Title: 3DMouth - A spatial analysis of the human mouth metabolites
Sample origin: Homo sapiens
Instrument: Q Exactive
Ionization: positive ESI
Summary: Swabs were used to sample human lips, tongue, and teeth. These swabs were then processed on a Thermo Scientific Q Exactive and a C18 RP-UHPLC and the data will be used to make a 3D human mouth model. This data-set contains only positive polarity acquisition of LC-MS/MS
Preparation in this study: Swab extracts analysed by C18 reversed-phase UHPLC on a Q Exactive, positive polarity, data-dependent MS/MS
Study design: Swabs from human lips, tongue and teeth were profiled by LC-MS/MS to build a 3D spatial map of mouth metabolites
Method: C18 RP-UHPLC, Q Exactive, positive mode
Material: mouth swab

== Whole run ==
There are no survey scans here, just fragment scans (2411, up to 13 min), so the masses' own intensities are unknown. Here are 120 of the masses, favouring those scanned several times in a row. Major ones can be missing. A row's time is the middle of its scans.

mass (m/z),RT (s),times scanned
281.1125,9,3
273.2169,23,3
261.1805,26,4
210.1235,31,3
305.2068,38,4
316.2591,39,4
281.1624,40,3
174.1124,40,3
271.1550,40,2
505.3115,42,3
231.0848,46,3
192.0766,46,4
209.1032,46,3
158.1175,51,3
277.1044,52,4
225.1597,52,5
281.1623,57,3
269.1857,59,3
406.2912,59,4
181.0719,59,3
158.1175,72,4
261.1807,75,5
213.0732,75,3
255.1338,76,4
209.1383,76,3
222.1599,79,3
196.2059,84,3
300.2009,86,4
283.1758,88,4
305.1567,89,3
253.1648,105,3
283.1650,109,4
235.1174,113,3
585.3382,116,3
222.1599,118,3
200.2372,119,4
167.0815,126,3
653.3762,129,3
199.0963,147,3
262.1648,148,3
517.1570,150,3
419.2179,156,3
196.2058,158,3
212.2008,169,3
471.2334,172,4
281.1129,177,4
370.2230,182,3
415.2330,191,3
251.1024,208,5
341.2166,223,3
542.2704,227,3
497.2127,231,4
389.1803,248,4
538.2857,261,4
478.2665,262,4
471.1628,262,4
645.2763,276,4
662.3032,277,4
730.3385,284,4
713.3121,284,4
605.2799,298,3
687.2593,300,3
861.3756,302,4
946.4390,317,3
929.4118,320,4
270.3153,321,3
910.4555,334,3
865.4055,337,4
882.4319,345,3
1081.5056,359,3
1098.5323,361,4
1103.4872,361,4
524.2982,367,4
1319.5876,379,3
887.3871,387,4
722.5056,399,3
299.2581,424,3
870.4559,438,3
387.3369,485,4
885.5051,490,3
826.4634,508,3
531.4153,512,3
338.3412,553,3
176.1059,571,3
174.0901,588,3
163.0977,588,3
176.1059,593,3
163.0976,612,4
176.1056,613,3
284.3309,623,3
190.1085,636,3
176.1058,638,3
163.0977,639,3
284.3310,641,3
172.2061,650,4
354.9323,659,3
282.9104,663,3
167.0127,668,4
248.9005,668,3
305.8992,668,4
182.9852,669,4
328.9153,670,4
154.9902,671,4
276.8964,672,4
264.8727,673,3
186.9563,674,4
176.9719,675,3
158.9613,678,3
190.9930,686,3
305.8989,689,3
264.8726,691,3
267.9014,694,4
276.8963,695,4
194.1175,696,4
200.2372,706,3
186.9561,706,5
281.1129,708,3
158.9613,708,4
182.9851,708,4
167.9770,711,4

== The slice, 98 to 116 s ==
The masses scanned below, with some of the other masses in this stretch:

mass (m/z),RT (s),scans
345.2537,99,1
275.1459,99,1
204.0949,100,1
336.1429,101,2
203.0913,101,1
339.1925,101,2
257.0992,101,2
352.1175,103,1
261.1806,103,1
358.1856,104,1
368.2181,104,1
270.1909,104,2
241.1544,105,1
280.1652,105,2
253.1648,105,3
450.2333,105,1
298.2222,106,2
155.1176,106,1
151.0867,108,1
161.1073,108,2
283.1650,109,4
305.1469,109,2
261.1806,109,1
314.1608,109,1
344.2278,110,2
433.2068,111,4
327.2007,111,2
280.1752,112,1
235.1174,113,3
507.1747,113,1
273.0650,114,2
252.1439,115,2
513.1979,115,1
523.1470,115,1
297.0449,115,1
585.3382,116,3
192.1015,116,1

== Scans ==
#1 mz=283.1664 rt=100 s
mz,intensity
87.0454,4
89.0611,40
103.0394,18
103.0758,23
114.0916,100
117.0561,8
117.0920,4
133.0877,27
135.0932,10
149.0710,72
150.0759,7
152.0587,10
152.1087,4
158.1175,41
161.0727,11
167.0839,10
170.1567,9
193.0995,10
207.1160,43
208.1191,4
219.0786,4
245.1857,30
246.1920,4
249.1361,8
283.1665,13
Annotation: C14H23N2O4+; most likely C14H22N2O4 as [M+H]+. No structure assigned. This scan alone may not settle the call.
Peaks: 87.0454 C4H7O2+ | 103.0394 C4H7O3+ | 103.0758 C5H11O2+ | 114.0916 C6H12NO+ | 117.0561 C5H9O3+ | 117.0920 C6H13O2+ | 135.0932 C8H11N2+ | 149.0710 C8H9N2O+ | 152.1087 C9H14NO+ | 158.1175 C8H16NO2+ | 167.0839 C8H11N2O2+ | 193.0995 C10H13N2O2+ (C4H10O2 lost) | 283.1665 C14H23N2O4+ precursor

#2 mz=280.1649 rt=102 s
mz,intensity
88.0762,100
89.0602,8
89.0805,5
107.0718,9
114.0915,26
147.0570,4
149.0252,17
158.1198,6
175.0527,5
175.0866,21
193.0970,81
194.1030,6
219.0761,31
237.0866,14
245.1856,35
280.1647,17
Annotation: Tentative composition C14H22N3O3+.
Peaks: 88.0762 C4H10NO+ | 107.0718 C4H11O3+ | 114.0915 C6H12NO+ | 147.0570 C8H7N2O+ | 149.0252 C8H5O3+ | 158.1198 C8H16NO2+ | 175.0866 C10H11N2O+ | 193.0970 C10H13N2O2+ (C4H9NO lost) | 280.1647 C14H22N3O3+ precursor

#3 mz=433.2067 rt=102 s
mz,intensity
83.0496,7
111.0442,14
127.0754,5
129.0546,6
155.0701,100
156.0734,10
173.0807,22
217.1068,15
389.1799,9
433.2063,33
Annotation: Tentatively 1,4,7,14,17,20-hexaoxacyclohexacosane-8,13,21,26-tetrone, O=C1CCCCC(=O)OCCOCCOC(=O)CCCCC(=O)OCCOCCO1 (C20H32O10, [M+H]+).
Peaks: 83.0496 C5H7O+ | 111.0442 C6H7O2+ | 127.0754 C7H11O2+ | 129.0546 C6H9O3+ | 173.0807 C8H13O4+ | 217.1068 C10H17O5+ | 389.1799 C18H29O9+ (C2H4O lost) | 433.2063 C20H33O10+ precursor
Ranked candidates for C20H32O10 [M+H]+: 1,4,7,14,17,20-hexaoxacyclohexacosane-8,13,21,26-tetrone, O=C1CCCCC(=O)OCCOCCOC(=O)CCCCC(=O)OCCOCCO1 0.67 | none of these 0.33

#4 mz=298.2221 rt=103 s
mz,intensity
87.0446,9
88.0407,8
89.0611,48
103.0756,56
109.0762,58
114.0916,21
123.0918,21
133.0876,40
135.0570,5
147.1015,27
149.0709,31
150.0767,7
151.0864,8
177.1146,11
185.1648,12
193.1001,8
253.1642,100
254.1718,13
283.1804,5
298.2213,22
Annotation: Tentative composition C13H32NO6+. This scan alone may not settle the call.
Peaks: 87.0446 C4H7O2+ | 89.0611 C4H9O2+ | 103.0756 C5H11O2+ | 133.0876 C6H13O3+ | 147.1015 C7H15O3+ | 253.1642 C11H25O6+ (C2H7N lost) | 298.2213 C13H32NO6+ precursor

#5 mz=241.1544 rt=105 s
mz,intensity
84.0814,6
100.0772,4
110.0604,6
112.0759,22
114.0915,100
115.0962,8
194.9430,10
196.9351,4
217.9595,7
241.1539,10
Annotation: C12H21N2O3+; most likely C12H20N2O3 as [M+H]+. No structure assigned.
Peaks: 84.0814 C5H10N+ | 100.0772 C5H10NO+ | 110.0604 C6H8NO+ | 112.0759 C6H10NO+ | 114.0915 C6H12NO+ | 241.1539 C12H21N2O3+ precursor

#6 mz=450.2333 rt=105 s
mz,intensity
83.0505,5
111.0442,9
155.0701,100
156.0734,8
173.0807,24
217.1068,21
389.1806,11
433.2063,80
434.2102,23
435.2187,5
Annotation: Likely 1,4,7,14,17,20-hexaoxacyclohexacosane-8,13,21,26-tetrone, O=C1CCCCC(=O)OCCOCCOC(=O)CCCCC(=O)OCCOCCO1 (C20H32O10, [M+NH4]+). Class: Carboxylic acids and derivatives.
Peaks: 83.0505 C5H7O+ | 111.0442 C6H7O2+ | 173.0807 C8H13O4+ | 217.1068 C10H17O5+ | 389.1806 C18H29O9+ (C2H7NO lost) | 433.2063 C20H33O10+ (NH3 lost)
Ranked candidates for C20H32O10 [M+NH4]+: 1,4,7,14,17,20-hexaoxacyclohexacosane-8,13,21,26-tetrone, O=C1CCCCC(=O)OCCOCCOC(=O)CCCCC(=O)OCCOCCO1 0.74 | none of these 0.26

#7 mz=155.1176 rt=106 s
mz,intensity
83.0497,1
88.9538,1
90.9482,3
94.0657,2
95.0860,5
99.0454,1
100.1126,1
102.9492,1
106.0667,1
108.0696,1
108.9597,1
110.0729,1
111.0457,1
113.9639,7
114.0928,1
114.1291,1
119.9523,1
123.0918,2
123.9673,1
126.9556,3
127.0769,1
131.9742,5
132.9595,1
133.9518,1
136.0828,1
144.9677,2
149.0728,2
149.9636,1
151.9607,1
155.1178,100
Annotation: Neutral losses: CH4O to 123.0918. By mass alone: 100.1126 C6H14N+. Formula: undetermined. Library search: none.

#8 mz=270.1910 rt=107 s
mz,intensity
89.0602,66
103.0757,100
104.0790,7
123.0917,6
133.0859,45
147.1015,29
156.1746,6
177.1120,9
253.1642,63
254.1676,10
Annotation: 2,5,8,11,14-Pentaoxahexadecan-16-ol, COCCOCCOCCOCCOCCO; C11H24O6, [M+NH4]+. No standard was run.
Peaks: 89.0602 C4H9O2+ | 103.0757 C5H11O2+ (*CCOCCOC) | 133.0859 C6H13O3+ | 147.1015 C7H15O3+ (*CCOCCOCCOC) | 156.1746 C10H22N+ | 177.1120 C8H17O4+ | 253.1642 C11H25O6+ (NH3 lost)
Ranked candidates for C11H24O6 [M+NH4]+: 2,5,8,11,14-Pentaoxahexadecan-16-ol, COCCOCCOCCOCCOCCO 0.95 | none of these 0.05

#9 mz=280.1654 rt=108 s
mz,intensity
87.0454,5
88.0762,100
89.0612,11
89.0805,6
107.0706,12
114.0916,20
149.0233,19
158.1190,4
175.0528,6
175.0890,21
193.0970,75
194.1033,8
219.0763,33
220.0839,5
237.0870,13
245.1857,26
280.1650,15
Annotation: Tentative composition C14H22N3O3+.
Peaks: 87.0454 C4H7O2+ | 88.0762 C4H10NO+ | 107.0706 C4H11O3+ | 114.0916 C6H12NO+ | 149.0233 C8H5O3+ | 158.1190 C8H16NO2+ | 175.0890 C10H11N2O+ | 193.0970 C10H13N2O2+ (C4H9NO lost) | 280.1650 C14H22N3O3+ precursor

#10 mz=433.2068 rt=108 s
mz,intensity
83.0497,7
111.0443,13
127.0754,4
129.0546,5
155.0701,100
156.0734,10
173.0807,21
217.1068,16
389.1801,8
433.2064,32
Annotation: Tentatively 1,4,7,14,17,20-hexaoxacyclohexacosane-8,13,21,26-tetrone, O=C1CCCCC(=O)OCCOCCOC(=O)CCCCC(=O)OCCOCCO1 (C20H32O10, [M+H]+).
Peaks: 83.0497 C5H7O+ | 111.0443 C6H7O2+ | 127.0754 C7H11O2+ | 129.0546 C6H9O3+ | 173.0807 C8H13O4+ | 217.1068 C10H17O5+ | 389.1801 C18H29O9+ (C2H4O lost) | 433.2064 C20H33O10+ precursor
Ranked candidates for C20H32O10 [M+H]+: 1,4,7,14,17,20-hexaoxacyclohexacosane-8,13,21,26-tetrone, O=C1CCCCC(=O)OCCOCCOC(=O)CCCCC(=O)OCCOCCO1 0.67 | none of these 0.33

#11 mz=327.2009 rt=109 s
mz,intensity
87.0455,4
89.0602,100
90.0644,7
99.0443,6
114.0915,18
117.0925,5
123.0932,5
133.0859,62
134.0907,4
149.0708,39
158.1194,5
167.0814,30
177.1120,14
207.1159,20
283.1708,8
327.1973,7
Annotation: Likely heptaethylene glycol, OCCOCCOCCOCCOCCOCCOCCO (C14H30O8, [M+H]+).
Peaks: 87.0455 C4H7O2+ | 89.0602 C4H9O2+ (*CCOCCO) | 99.0443 C5H7O2+ | 117.0925 C6H13O2+ | 133.0859 C6H13O3+ (*CCOCCOCCO) | 177.1120 C8H17O4+ (*CCOCCOCCOCCO)
Ranked candidates for C14H30O8 [M+H]+: heptaethylene glycol, OCCOCCOCCOCCOCCOCCOCCO 0.84 | none of these 0.16

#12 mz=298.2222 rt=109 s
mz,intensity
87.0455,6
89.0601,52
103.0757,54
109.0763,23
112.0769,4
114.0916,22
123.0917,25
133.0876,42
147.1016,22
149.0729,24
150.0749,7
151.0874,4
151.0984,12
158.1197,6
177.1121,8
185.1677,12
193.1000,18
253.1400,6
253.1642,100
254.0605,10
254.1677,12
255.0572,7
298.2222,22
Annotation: Tentative composition C13H32NO6+.
Peaks: 87.0455 C4H7O2+ | 89.0601 C4H9O2+ | 103.0757 C5H11O2+ | 133.0876 C6H13O3+ | 147.1016 C7H15O3+ | 151.0984 C6H15O4+ | 158.1197 C8H16NO2+ | 253.1642 C11H25O6+ (C2H7N lost) | 298.2222 C13H32NO6+ precursor

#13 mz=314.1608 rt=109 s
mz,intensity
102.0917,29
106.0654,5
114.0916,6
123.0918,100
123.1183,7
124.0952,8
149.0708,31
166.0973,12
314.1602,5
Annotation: Tentative composition C16H20N5O2+. This scan alone may not settle the call.
Peaks: 102.0917 C5H12NO+ | 106.0654 C7H8N+ | 114.0916 C6H12NO+ | 123.0918 C7H11N2+ | 123.1183 C9H15+ | 149.0708 C8H9N2O+ | 166.0973 C8H12N3O+ | 314.1602 C16H20N5O2+ precursor

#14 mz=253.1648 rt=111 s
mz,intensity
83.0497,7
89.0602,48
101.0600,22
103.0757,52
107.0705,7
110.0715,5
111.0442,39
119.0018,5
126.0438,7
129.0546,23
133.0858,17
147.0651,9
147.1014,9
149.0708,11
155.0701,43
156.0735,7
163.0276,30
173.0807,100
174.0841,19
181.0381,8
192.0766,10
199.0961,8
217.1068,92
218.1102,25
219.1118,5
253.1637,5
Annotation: Appears at about the same time as scan 8, and together they fit one molecule, C11H24O6, as [M+NH4]+ there and [M+H]+ here. [M+H]+ of C11H24O6; a weak lead is 2,5,8,11,14-Pentaoxahexadecan-16-ol, COCCOCCOCCOCCOCCO or something close to it. Class: Organooxygen compounds.
Peaks: 83.0497 C5H7O+ | 89.0602 C4H9O2+ | 101.0600 C5H9O2+ | 103.0757 C5H11O2+ | 107.0705 C4H11O3+ | 111.0442 C6H7O2+ | 129.0546 C6H9O3+ | 133.0858 C6H13O3+ | 147.1014 C7H15O3+ | 173.0807 C8H13O4+ | 253.1637 C11H25O6+ precursor
Ranked candidates for C11H24O6 [M+H]+: 2,5,8,11,14-Pentaoxahexadecan-16-ol, COCCOCCOCCOCCOCCO 0.27 | none of these 0.73

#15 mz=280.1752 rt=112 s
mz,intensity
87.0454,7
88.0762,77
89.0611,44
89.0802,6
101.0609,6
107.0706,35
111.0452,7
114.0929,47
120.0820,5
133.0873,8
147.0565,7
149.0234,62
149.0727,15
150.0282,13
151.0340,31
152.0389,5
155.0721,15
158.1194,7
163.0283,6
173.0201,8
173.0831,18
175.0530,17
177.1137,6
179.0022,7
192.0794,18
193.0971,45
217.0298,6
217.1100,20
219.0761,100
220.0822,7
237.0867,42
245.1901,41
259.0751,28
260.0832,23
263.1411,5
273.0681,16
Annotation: Tentative composition C12H26NO6+. This scan alone may not settle the call.

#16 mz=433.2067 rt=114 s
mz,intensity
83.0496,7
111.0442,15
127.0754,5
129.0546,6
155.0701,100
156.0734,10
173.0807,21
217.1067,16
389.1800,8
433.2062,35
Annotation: Tentatively 1,4,7,14,17,20-hexaoxacyclohexacosane-8,13,21,26-tetrone, O=C1CCCCC(=O)OCCOCCOC(=O)CCCCC(=O)OCCOCCO1 (C20H32O10, [M+H]+). Class: Carboxylic acids and derivatives.
Peaks: 83.0496 C5H7O+ | 111.0442 C6H7O2+ | 127.0754 C7H11O2+ | 129.0546 C6H9O3+ | 173.0807 C8H13O4+ | 217.1067 C10H17O5+ | 389.1800 C18H29O9+ (C2H4O lost) | 433.2062 C20H33O10+ precursor
Ranked candidates for C20H32O10 [M+H]+: 1,4,7,14,17,20-hexaoxacyclohexacosane-8,13,21,26-tetrone, O=C1CCCCC(=O)OCCOCCOC(=O)CCCCC(=O)OCCOCCO1 0.67 | none of these 0.33

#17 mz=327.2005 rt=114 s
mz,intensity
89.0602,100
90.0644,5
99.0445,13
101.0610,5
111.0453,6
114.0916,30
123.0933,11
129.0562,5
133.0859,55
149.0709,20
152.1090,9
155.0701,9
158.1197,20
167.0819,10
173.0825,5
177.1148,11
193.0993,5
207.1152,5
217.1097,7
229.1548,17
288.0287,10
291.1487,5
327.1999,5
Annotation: [M+H]+ of C14H30O8; a weak lead is heptaethylene glycol, OCCOCCOCCOCCOCCOCCOCCO or something close to it.
Peaks: 89.0602 C4H9O2+ | 99.0445 C5H7O2+ | 101.0610 C5H9O2+ | 111.0453 C6H7O2+ | 129.0562 C6H9O3+ | 133.0859 C6H13O3+ | 173.0825 C8H13O4+ | 327.1999 C14H31O8+ precursor
Ranked candidates for C14H30O8 [M+H]+: heptaethylene glycol, OCCOCCOCCOCCOCCOCCOCCO 0.40 | none of these 0.60

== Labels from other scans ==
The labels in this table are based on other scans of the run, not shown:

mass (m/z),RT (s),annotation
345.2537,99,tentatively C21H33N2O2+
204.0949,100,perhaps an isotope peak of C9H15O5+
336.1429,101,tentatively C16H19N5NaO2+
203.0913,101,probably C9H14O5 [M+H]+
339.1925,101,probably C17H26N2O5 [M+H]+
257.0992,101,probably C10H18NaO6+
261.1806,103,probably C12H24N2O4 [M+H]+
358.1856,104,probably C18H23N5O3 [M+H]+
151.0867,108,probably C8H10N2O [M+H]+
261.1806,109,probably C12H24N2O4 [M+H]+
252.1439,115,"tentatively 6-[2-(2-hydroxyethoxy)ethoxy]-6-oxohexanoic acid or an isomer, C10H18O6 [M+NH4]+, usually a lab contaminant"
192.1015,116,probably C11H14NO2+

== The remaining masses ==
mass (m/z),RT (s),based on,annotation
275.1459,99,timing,"probably [M+Na]+ of the molecule that gives 270.1909 (2,5,8,11,14-Pentaoxahexadecan-16-ol), usually a lab contaminant"
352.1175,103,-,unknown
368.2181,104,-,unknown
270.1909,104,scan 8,"2,5,8,11,14-Pentaoxahexadecan-16-ol, C11H24O6 [M+NH4]+, usually a lab contaminant"
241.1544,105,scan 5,probably C12H20N2O3 [M+H]+
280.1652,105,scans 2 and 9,tentatively C14H22N3O3+
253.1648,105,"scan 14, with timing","probably [M+H]+ of the molecule that gives 270.1909 (2,5,8,11,14-Pentaoxahexadecan-16-ol), usually a lab contaminant"
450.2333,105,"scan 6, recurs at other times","likely 1,4,7,14,17,20-hexaoxacyclohexacosane-8,13,21,26-tetrone, C20H32O10 [M+NH4]+, usually a lab contaminant (perhaps background, or a peak's tail)"
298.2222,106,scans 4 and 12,tentatively C13H32NO6+
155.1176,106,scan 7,unknown
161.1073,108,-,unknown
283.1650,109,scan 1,probably C14H22N2O4 [M+H]+
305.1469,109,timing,probably [M+Na]+ of the molecule that gives 283.1650 (C14H22N2O4)
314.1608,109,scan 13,tentatively C16H20N5O2+
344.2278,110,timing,"probably [M+NH4]+ of the molecule that gives 327.2007 (likely heptaethylene glycol), usually a lab contaminant"
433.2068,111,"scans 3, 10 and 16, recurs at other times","tentatively 1,4,7,14,17,20-hexaoxacyclohexacosane-8,13,21,26-tetrone, C20H32O10 [M+H]+, usually a lab contaminant (perhaps background, or a peak's tail)"
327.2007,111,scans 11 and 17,"likely heptaethylene glycol, C14H30O8 [M+H]+, usually a lab contaminant"
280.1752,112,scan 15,tentatively C12H26NO6+
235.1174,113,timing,"probably [M+H]+ of the molecule that gives 252.1439 (C10H18O6), usually a lab contaminant"
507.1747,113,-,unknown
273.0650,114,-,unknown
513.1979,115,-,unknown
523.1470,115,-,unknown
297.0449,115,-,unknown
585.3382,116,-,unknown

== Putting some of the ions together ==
- At 104 s, 3 masses probably come from one molecule, 2,5,8,11,14-Pentaoxahexadecan-16-ol (C11H24O6), usually a lab contaminant: 270.1909 [M+NH4]+, 253.1648 [M+H]+ and 275.1459 [M+Na]+.
- At 109 s, 2 masses probably come from one molecule, C14H22N2O4: 283.1650 [M+H]+ and 305.1469 [M+Na]+.
- At 111 s, 2 masses probably come from one molecule, likely heptaethylene glycol (C14H30O8), usually a lab contaminant: 327.2007 [M+H]+ and 344.2278 [M+NH4]+.
- At 115 s, 2 masses probably come from one molecule, tentatively 6-[2-(2-hydroxyethoxy)ethoxy]-6-oxohexanoic acid or an isomer (C10H18O6), usually a lab contaminant: 252.1439 [M+NH4]+ and 235.1174 [M+H]+.